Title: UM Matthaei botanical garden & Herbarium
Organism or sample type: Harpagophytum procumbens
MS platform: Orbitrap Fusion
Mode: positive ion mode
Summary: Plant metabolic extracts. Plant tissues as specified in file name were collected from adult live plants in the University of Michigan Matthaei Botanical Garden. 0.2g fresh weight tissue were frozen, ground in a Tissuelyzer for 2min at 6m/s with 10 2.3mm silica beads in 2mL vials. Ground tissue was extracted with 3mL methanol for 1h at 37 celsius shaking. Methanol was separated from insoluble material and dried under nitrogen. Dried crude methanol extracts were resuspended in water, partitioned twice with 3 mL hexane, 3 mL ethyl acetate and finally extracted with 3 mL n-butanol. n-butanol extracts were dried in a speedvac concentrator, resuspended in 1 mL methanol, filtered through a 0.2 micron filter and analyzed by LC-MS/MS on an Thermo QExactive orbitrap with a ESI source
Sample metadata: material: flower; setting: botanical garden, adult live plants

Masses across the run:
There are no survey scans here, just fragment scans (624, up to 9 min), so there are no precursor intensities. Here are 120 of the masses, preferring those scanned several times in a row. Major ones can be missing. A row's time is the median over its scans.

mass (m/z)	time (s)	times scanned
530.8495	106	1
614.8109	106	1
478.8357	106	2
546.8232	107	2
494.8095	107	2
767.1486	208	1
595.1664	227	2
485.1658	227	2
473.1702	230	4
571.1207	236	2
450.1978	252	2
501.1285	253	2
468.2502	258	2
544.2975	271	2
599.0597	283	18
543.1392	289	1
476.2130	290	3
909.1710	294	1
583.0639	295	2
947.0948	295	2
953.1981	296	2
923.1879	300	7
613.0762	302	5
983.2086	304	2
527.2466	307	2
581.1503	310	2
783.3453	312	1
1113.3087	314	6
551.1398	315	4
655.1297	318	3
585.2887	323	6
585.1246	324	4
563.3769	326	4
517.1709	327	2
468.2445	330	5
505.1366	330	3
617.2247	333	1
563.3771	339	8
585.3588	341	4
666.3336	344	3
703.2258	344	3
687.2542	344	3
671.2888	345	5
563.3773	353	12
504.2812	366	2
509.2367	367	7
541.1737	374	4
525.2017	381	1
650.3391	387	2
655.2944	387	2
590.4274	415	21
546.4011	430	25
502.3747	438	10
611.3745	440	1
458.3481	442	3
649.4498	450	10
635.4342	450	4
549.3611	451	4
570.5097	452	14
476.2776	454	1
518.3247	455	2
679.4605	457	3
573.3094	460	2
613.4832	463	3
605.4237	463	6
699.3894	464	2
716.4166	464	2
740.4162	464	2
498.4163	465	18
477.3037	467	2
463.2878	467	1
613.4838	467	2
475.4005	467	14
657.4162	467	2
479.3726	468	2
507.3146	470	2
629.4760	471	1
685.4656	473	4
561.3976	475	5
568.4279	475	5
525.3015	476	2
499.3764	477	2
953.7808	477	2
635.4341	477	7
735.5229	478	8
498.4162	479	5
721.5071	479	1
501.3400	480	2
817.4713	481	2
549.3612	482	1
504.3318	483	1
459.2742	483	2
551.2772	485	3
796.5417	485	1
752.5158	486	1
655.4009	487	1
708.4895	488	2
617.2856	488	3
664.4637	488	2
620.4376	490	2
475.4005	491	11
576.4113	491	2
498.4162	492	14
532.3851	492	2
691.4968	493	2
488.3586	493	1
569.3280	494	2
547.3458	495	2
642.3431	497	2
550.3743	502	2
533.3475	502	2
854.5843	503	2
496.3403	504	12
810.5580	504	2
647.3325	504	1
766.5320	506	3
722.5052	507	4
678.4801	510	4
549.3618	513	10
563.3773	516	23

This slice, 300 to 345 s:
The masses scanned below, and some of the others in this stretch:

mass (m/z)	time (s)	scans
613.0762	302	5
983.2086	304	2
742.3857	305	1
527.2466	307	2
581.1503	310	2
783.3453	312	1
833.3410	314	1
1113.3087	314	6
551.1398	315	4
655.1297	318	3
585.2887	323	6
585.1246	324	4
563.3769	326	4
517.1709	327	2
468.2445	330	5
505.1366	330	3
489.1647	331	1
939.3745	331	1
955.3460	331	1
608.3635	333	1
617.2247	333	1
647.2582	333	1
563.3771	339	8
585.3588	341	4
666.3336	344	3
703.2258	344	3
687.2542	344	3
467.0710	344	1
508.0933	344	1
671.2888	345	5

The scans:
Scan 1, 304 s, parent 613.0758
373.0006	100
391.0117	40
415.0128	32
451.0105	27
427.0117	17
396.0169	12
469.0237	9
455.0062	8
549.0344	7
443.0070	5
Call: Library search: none. Ranked ion formulas (unconfirmed): C16H26N2O21P+, score 0.09.

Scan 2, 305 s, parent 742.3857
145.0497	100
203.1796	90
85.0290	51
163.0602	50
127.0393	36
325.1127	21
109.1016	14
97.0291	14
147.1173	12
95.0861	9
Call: C33H60NO17+; most likely C33H56O17 as [M+NH4]+. No structure assigned. Estimated probability 0.96.
Peak assignments:
85.0290 = C4H5O2+
95.0861 = C7H11+
97.0291 = C5H5O2+
109.1016 = C8H13+
127.0393 = C6H7O3+
145.0497 = C6H9O4+
147.1173 = C11H15+
163.0602 = C6H11O5+
203.1796 = C15H23+
325.1127 = C12H21O10+

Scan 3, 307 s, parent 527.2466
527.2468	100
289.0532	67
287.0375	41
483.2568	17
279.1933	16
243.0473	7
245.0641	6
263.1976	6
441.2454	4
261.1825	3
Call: C24H40NaO11+; most likely C24H40O11 as [M+Na]+. No structure assigned. Estimated probability 0.89.
Peak assignments:
243.0473 = C8H12NaO7+
245.0641 = C8H14NaO7+
263.1976 = C15H28NaO2+
279.1933 = C15H28NaO3+
287.0375 = C9H12NaO9+
289.0532 = C9H14NaO9+
441.2454 = C21H38NaO8+ loss of C3H2O3
483.2568 = C23H40NaO9+ loss of CO2
527.2468 = C24H40NaO11+ (precursor)

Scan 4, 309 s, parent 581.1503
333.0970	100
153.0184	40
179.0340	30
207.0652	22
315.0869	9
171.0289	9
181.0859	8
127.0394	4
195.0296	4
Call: The ion is C26H29O15+. Estimated probability 0.94.
Peak assignments:
153.0184 = C7H5O4+
171.0289 = C7H7O5+
179.0340 = C9H7O4+
181.0859 = C10H13O3+
207.0652 = C11H11O4+
315.0869 = C17H15O6+
333.0970 = C17H17O7+

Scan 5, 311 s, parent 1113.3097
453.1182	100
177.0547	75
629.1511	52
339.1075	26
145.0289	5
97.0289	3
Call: Best ion formula, uncertain: C52H57O27+. Estimated probability 0.58.
Peak assignments:
145.0289 = C9H5O2+
177.0547 = C10H9O3+
339.1075 = C16H19O8+
453.1182 = C24H21O9+
629.1511 = C30H29O15+

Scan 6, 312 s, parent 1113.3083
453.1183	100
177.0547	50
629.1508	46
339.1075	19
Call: Best ion formula, uncertain: C52H57O27+. Estimated probability 0.58.
Peak assignments:
177.0547 = C10H9O3+
339.1075 = C16H19O8+
453.1183 = C24H21O9+
629.1508 = C30H29O15+

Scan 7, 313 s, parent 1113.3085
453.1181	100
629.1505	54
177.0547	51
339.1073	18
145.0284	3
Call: Best ion formula, uncertain: C52H57O27+. Estimated probability 0.58.
Peak assignments:
177.0547 = C10H9O3+
339.1073 = C16H19O8+
453.1181 = C24H21O9+
629.1505 = C30H29O15+

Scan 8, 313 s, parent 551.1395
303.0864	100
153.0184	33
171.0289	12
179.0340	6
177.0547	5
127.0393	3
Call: C25H27O14+; most likely C25H26O14 as [M+H]+. No structure assigned. Estimated probability 0.99. Class: Flavonoids.
Candidates for C25H26O14 [M+H]+, with the chance of each:
COc1ccc(C2CC(=O)c3c(O)cc(OC4OC(COC(=O)CC(=O)O)C(O)C(O)C4O)cc3O2)cc1O (in silico): 0.19
none of these: 0.81
Peak assignments:
153.0184 = C7H5O4+
171.0289 = C7H7O5+
177.0547 = C10H9O3+
179.0340 = C9H7O4+
303.0864 = C16H15O6+

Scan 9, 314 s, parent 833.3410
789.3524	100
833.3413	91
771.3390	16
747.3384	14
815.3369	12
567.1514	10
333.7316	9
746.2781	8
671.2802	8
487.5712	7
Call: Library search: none. No confident formula. Neutral losses: CO2 to 789.3524, C3H2O3 to 747.3384.

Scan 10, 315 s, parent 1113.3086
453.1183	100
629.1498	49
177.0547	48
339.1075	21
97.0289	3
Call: Best ion formula, uncertain: C52H57O27+. Estimated probability 0.58.
Peak assignments:
177.0547 = C10H9O3+
339.1075 = C16H19O8+
453.1183 = C24H21O9+
629.1498 = C30H29O15+

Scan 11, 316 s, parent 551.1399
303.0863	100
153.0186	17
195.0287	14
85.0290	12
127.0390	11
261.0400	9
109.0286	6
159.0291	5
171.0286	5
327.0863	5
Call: C25H27O14+; most likely C25H26O14 as [M+H]+. No structure assigned. Estimated probability 0.94. Class: Flavonoids.
Candidates for C25H26O14 [M+H]+, with the chance of each:
COc1ccc(C2CC(=O)c3c(O)cc(OC4OC(COC(=O)CC(=O)O)C(O)C(O)C4O)cc3O2)cc1O (in silico): 0.19
none of these: 0.81
Peak assignments:
85.0290 = C4H5O2+
109.0286 = C6H5O2+
127.0390 = C6H7O3+
153.0186 = C7H5O4+
159.0291 = C6H7O5+
171.0286 = C7H7O5+
195.0287 = C9H7O5+
261.0400 = C13H9O6+
303.0863 = C16H15O6+
327.0863 = C18H15O6+

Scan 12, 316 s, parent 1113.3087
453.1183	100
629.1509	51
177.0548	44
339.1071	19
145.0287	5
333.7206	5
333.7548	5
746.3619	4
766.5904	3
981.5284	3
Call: Best ion formula, uncertain: C52H57O27+. Estimated probability 0.58.
Peak assignments:
145.0287 = C9H5O2+
177.0548 = C10H9O3+
339.1071 = C16H19O8+
453.1183 = C24H21O9+
629.1509 = C30H29O15+

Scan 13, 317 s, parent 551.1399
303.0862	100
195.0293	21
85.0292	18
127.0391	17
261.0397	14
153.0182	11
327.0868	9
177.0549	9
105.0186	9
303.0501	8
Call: C25H27O14+; most likely C25H26O14 as [M+H]+. No structure assigned. A better scan would help confirm this. Estimated probability 0.83.
Peak assignments:
85.0292 = C4H5O2+
105.0186 = C3H5O4+
127.0391 = C6H7O3+
153.0182 = C7H5O4+
177.0549 = C10H9O3+
195.0293 = C9H7O5+
261.0397 = C13H9O6+
303.0501 = C15H11O7+
303.0862 = C16H15O6+
327.0868 = C18H15O6+

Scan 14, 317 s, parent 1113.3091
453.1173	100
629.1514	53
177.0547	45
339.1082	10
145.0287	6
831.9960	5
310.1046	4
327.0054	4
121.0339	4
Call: Best ion formula, uncertain: C52H57O27+. Estimated probability 0.58.
Peak assignments:
145.0287 = C9H5O2+
177.0547 = C10H9O3+
339.1082 = C16H19O8+
453.1173 = C24H21O9+
629.1514 = C30H29O15+

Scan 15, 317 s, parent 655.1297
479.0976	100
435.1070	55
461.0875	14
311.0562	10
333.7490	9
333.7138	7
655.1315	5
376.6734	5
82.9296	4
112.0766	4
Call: Best ion formula, uncertain: C31H27O16+. Estimated probability 0.73.
Peak assignments:
311.0562 = C17H11O6+
435.1070 = C24H19O8+
461.0875 = C25H17O9+
479.0976 = C25H19O10+
655.1315 = C31H27O16+ (precursor)

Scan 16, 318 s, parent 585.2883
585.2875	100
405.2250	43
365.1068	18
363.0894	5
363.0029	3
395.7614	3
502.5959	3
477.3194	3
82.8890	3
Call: C27H46NaO12+; most likely C27H46O12 as [M+Na]+. No structure assigned. Estimated probability 0.98.
Peak assignments:
363.0894 = C12H20NaO11+
405.2250 = C21H34NaO6+
585.2875 = C27H46NaO12+ (precursor)

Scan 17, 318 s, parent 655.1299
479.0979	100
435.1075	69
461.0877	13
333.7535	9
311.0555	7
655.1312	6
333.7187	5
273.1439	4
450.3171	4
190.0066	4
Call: Best ion formula, uncertain: C31H27O16+. Estimated probability 0.73.
Peak assignments:
311.0555 = C17H11O6+
435.1075 = C24H19O8+
461.0877 = C25H17O9+
479.0979 = C25H19O10+
655.1312 = C31H27O16+ (precursor)

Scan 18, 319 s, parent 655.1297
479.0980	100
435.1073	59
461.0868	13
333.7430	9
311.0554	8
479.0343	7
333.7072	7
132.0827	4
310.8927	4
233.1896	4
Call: Best ion formula, uncertain: C31H27O16+. Estimated probability 0.73.
Peak assignments:
311.0554 = C17H11O6+
435.1073 = C24H19O8+
461.0868 = C25H17O9+
479.0980 = C25H19O10+

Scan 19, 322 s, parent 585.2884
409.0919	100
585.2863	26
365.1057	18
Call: The ion is C27H46NaO12+. A better scan would help confirm this. Some main peaks are unassigned, so the spectrum may be mixed.

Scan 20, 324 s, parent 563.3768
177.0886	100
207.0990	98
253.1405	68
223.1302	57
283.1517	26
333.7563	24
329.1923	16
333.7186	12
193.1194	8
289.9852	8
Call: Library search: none. Ranked ion formulas (unconfirmed): C27H56NaO10+, score 0.58. The first would be C27H56O10 as [M+Na]+.

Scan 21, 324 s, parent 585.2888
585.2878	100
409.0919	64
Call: Best ion formula, uncertain: C29H45O12+. A better scan would help confirm this.

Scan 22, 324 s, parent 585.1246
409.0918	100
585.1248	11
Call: Best ion formula, uncertain: C26H26NaO14+. This ion alone may not settle the call. Estimated probability 0.58.

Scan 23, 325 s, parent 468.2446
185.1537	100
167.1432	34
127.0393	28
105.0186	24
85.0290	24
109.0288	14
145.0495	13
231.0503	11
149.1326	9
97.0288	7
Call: C20H38NO11+; most likely C20H34O11 as [M+NH4]+. No structure assigned. Estimated probability 0.99.
Peak assignments:
85.0290 = C4H5O2+
97.0288 = C5H5O2+
105.0186 = C3H5O4+
109.0288 = C6H5O2+
127.0393 = C6H7O3+
145.0495 = C6H9O4+
149.1326 = C11H17+
167.1432 = C11H19O+
185.1537 = C11H21O2+
231.0503 = C9H11O7+

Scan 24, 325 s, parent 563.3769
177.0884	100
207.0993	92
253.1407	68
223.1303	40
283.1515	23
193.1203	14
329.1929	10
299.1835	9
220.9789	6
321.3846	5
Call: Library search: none. Ranked ion formulas (unconfirmed): C27H56NaO10+, score 0.57. The first would be C27H56O10 as [M+Na]+. If C27H56NaO10+: fragment formulas: 329.1929 C15H30NaO6+, 299.1835 C14H28NaO5+.

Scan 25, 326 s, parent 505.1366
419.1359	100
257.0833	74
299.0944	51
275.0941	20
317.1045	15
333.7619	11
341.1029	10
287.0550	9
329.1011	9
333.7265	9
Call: Best ion formula, uncertain: C24H25O12+. A better scan would help confirm this.

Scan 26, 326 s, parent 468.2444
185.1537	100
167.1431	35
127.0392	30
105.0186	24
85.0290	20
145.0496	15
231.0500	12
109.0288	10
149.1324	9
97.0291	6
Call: C20H38NO11+; most likely C20H34O11 as [M+NH4]+. No structure assigned. Estimated probability 0.99.
Peak assignments:
85.0290 = C4H5O2+
97.0291 = C5H5O2+
105.0186 = C3H5O4+
109.0288 = C6H5O2+
127.0392 = C6H7O3+
145.0496 = C6H9O4+
149.1324 = C11H17+
167.1431 = C11H19O+
185.1537 = C11H21O2+
231.0500 = C9H11O7+

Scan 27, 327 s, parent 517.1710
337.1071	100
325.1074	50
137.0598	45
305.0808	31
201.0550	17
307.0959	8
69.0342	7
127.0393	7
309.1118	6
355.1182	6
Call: The ion is C26H29O11+. Estimated probability 0.99. Class: 2-arylbenzofuran flavonoids.
Peak assignments:
69.0342 = C4H5O+
127.0393 = C6H7O3+
137.0598 = C8H9O2+
201.0550 = C12H9O3+
305.0808 = C19H13O4+
307.0959 = C19H15O4+
309.1118 = C19H17O4+
325.1074 = C19H17O5+
337.1071 = C20H17O5+
355.1182 = C20H19O6+

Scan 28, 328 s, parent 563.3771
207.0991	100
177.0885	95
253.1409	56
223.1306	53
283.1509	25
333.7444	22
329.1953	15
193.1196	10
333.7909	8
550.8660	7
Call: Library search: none. Ranked ion formulas (unconfirmed): C27H56NaO10+, score 0.58. The first would be C27H56O10 as [M+Na]+.

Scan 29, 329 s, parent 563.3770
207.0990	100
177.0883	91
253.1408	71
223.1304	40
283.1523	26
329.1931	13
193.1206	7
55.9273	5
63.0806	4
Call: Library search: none. Ranked ion formulas (unconfirmed): C27H56NaO10+, score 0.52. The first would be C27H56O10 as [M+Na]+.

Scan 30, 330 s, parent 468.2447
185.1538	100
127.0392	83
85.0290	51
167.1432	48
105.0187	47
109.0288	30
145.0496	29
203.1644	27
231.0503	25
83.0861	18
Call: C20H38NO11+; most likely C20H34O11 as [M+NH4]+. No structure assigned. Estimated probability 0.98.
Peak assignments:
83.0861 = C6H11+
85.0290 = C4H5O2+
105.0187 = C3H5O4+
109.0288 = C6H5O2+
127.0392 = C6H7O3+
145.0496 = C6H9O4+
167.1432 = C11H19O+
185.1538 = C11H21O2+
203.1644 = C11H23O3+
231.0503 = C9H11O7+

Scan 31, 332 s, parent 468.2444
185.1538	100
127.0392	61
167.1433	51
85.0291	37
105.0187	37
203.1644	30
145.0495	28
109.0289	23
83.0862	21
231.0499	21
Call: C20H38NO11+; most likely C20H34O11 as [M+NH4]+. No structure assigned. Estimated probability 0.99.
Peak assignments:
83.0862 = C6H11+
85.0291 = C4H5O2+
105.0187 = C3H5O4+
109.0289 = C6H5O2+
127.0392 = C6H7O3+
145.0495 = C6H9O4+
167.1433 = C11H19O+
185.1538 = C11H21O2+
203.1644 = C11H23O3+
231.0499 = C9H11O7+

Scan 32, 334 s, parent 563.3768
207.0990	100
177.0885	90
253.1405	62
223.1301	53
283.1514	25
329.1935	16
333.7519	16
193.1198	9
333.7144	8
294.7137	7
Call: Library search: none. Ranked ion formulas (unconfirmed): C27H56NaO10+, score 0.35.

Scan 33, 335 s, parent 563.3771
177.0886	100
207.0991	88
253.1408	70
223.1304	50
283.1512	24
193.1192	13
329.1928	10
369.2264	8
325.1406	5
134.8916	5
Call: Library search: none. Ranked ion formulas (unconfirmed): C27H56NaO10+, score 0.56. The first would be C27H56O10 as [M+Na]+.

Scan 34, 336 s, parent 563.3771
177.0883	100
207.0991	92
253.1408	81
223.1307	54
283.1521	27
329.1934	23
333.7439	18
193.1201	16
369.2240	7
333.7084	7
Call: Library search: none. Ranked ion formulas (unconfirmed): C27H56NaO10+, score 0.57. The first would be C27H56O10 as [M+Na]+.

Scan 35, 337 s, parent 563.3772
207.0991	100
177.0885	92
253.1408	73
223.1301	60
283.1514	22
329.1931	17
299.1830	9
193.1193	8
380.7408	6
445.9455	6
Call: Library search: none. Ranked ion formulas (unconfirmed): C27H56NaO10+, score 0.58. The first would be C27H56O10 as [M+Na]+. If C27H56NaO10+: assigned ions: 329.1931 C15H30NaO6+, 299.1830 C14H28NaO5+.

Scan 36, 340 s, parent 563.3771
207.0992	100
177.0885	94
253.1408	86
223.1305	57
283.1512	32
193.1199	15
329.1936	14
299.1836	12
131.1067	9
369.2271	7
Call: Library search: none. Ranked ion formulas (unconfirmed): C27H56NaO10+, score 0.52. The first would be C27H56O10 as [M+Na]+. If C27H56NaO10+: peaks explained: 329.1936 C15H30NaO6+, 299.1836 C14H28NaO5+, 131.1067 C7H15O2+.

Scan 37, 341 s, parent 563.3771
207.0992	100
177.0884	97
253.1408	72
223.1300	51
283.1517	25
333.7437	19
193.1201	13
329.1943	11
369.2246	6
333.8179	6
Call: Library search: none. Ranked ion formulas (unconfirmed): C27H56NaO10+, score 0.40.

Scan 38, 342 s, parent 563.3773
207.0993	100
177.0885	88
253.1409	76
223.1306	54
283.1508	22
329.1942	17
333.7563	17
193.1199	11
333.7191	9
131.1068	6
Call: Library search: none. Ranked ion formulas (unconfirmed): C27H56NaO10+, score 0.54. The first would be C27H56O10 as [M+Na]+. If C27H56NaO10+: peaks explained: 329.1942 C15H30NaO6+, 131.1068 C7H15O2+.

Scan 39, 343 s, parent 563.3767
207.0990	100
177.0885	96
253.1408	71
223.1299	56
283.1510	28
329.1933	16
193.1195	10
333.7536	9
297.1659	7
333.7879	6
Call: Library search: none. Ranked ion formulas (unconfirmed): C27H56NaO10+, score 0.48.

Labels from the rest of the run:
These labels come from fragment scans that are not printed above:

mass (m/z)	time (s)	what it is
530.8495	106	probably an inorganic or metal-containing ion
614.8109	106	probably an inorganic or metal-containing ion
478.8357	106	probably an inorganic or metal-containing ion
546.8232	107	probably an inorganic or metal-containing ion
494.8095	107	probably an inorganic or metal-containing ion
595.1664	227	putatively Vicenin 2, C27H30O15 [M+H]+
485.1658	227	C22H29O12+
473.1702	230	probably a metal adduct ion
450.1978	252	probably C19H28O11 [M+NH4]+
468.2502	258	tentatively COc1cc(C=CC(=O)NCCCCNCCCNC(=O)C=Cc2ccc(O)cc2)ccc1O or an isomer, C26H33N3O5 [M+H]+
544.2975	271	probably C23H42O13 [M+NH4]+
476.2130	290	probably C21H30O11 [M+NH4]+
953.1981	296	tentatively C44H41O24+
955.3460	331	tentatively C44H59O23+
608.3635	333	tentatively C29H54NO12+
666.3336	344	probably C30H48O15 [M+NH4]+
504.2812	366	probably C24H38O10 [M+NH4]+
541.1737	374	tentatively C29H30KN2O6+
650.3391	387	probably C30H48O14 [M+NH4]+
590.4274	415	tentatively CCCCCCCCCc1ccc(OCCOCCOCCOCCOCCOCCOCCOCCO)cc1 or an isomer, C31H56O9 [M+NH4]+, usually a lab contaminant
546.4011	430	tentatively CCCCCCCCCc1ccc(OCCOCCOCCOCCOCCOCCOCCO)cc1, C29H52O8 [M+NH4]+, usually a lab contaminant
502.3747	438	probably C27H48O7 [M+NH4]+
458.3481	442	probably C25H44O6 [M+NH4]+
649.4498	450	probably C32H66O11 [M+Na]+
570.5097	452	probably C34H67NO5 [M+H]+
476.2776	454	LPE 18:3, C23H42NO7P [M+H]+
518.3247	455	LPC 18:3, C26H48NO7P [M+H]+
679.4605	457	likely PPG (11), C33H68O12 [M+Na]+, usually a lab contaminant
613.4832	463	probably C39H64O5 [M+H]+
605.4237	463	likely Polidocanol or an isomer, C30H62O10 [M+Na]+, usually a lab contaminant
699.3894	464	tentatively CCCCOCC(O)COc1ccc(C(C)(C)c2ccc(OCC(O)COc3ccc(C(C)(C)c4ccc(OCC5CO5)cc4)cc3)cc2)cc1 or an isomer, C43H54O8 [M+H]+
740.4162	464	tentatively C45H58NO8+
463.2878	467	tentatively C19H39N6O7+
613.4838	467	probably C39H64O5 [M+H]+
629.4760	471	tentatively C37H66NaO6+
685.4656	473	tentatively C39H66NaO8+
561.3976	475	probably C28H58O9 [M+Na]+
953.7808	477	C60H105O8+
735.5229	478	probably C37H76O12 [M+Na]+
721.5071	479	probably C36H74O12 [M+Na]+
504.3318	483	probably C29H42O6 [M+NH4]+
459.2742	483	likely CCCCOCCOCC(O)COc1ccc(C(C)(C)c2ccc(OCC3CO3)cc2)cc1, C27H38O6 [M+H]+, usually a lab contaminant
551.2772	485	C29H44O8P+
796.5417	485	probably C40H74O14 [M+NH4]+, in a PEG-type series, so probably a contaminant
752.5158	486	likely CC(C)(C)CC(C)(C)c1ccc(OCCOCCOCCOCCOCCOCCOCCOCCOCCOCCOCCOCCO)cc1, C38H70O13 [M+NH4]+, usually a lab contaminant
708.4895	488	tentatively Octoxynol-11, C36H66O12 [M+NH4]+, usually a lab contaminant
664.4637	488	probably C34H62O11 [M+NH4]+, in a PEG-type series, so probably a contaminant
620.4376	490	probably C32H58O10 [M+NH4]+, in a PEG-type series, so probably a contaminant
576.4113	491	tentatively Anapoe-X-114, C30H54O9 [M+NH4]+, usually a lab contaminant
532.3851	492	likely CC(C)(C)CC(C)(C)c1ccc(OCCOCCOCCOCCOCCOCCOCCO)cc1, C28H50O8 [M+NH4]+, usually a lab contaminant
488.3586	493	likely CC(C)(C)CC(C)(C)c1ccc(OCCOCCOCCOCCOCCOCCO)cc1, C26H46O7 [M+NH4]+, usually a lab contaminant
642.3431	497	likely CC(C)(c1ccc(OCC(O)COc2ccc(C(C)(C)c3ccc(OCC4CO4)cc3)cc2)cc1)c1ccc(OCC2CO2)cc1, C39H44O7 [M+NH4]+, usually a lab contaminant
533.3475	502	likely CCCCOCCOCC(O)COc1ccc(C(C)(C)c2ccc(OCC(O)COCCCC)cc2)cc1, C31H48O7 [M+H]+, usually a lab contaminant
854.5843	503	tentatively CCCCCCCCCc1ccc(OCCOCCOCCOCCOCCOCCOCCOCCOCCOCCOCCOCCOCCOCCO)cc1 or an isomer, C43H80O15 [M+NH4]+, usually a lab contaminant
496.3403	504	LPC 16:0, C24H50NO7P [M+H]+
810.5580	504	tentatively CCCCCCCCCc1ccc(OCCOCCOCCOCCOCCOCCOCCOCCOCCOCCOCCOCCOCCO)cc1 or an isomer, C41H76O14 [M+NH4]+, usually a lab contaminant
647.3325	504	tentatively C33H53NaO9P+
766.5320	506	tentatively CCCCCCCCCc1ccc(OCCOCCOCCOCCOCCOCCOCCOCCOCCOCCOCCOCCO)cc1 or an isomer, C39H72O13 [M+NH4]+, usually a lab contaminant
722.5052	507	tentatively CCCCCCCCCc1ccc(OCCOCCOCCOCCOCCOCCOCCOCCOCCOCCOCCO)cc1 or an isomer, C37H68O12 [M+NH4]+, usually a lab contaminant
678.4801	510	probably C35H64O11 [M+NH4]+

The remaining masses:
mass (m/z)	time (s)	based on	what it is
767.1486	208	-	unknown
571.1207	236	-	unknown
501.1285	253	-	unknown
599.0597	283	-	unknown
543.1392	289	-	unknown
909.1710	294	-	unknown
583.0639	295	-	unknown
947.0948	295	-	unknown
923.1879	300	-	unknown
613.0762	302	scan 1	unknown
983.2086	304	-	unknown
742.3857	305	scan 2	probably C33H56O17 [M+NH4]+
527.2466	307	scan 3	probably C24H40O11 [M+Na]+
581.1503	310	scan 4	C26H29O15+
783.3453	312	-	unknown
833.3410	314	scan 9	unknown
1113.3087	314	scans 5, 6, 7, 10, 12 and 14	tentatively C52H57O27+
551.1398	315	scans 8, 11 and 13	probably C25H26O14 [M+H]+
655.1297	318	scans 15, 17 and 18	tentatively C31H27O16+
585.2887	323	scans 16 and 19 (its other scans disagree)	probably C27H46O12 [M+Na]+
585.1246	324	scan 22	tentatively C26H26NaO14+
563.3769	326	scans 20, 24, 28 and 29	unknown
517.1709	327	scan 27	C26H29O11+
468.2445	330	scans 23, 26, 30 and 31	probably C20H34O11 [M+NH4]+
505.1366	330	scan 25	tentatively C24H25O12+
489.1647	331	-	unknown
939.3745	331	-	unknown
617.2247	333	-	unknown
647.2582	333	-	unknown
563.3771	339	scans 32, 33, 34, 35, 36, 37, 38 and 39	unknown
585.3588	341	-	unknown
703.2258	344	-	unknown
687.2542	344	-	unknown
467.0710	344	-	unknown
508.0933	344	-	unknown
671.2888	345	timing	probably [M+Na]+ of the molecule that gives 666.3336 (C30H48O15)
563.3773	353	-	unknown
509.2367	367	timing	probably [M+Na]+ of the molecule that gives 504.2812 (C24H38O10)
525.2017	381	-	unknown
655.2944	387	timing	probably [M+Na]+ of the molecule that gives 650.3391 (C30H48O14)
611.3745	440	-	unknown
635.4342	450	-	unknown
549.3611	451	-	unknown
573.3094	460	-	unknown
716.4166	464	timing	probably [M+NH4]+ of the molecule that gives 699.3894 (C43H54O8)
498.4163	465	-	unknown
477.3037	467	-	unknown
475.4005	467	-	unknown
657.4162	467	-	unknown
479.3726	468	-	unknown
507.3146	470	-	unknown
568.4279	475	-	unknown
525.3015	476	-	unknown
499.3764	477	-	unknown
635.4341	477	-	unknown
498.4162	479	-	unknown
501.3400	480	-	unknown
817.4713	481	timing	probably [M+K]+ of the molecule that gives 796.5417 (C40H74O14), in a PEG-type series, so probably a contaminant
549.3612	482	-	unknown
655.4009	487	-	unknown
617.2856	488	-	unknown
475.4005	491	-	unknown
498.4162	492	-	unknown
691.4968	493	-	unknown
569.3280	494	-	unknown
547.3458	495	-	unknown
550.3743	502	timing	probably [M+NH4]+ of the molecule that gives 533.3475 (C31H48O7), usually a lab contaminant
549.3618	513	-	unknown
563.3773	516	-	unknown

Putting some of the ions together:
- At 344 s, 2 masses probably come from one molecule, C30H48O15: 666.3336 [M+NH4]+ and 671.2888 [M+Na]+.
- At 366 s, 2 masses probably come from one molecule, C24H38O10: 504.2812 [M+NH4]+ and 509.2367 [M+Na]+.
- At 387 s, 2 masses probably come from one molecule, C30H48O14: 650.3391 [M+NH4]+ and 655.2944 [M+Na]+.
- At 464 s, 2 masses probably come from one molecule, tentatively CCCCOCC(O)COc1ccc(C(C)(C)c2ccc(OCC(O)COc3ccc(C(C)(C)c4ccc(OCC5CO5)cc4)cc3)cc2)cc1 or an isomer (C43H54O8): 699.3894 [M+H]+ and 716.4166 [M+NH4]+.
- At 485 s, 2 masses probably come from one molecule, C40H74O14, in a PEG-type series, so probably a contaminant: 796.5417 [M+NH4]+ and 817.4713 [M+K]+.
- At 502 s, 2 masses probably come from one molecule, likely CCCCOCCOCC(O)COc1ccc(C(C)(C)c2ccc(OCC(O)COCCCC)cc2)cc1 (C31H48O7), usually a lab contaminant: 533.3475 [M+H]+ and 550.3743 [M+NH4]+.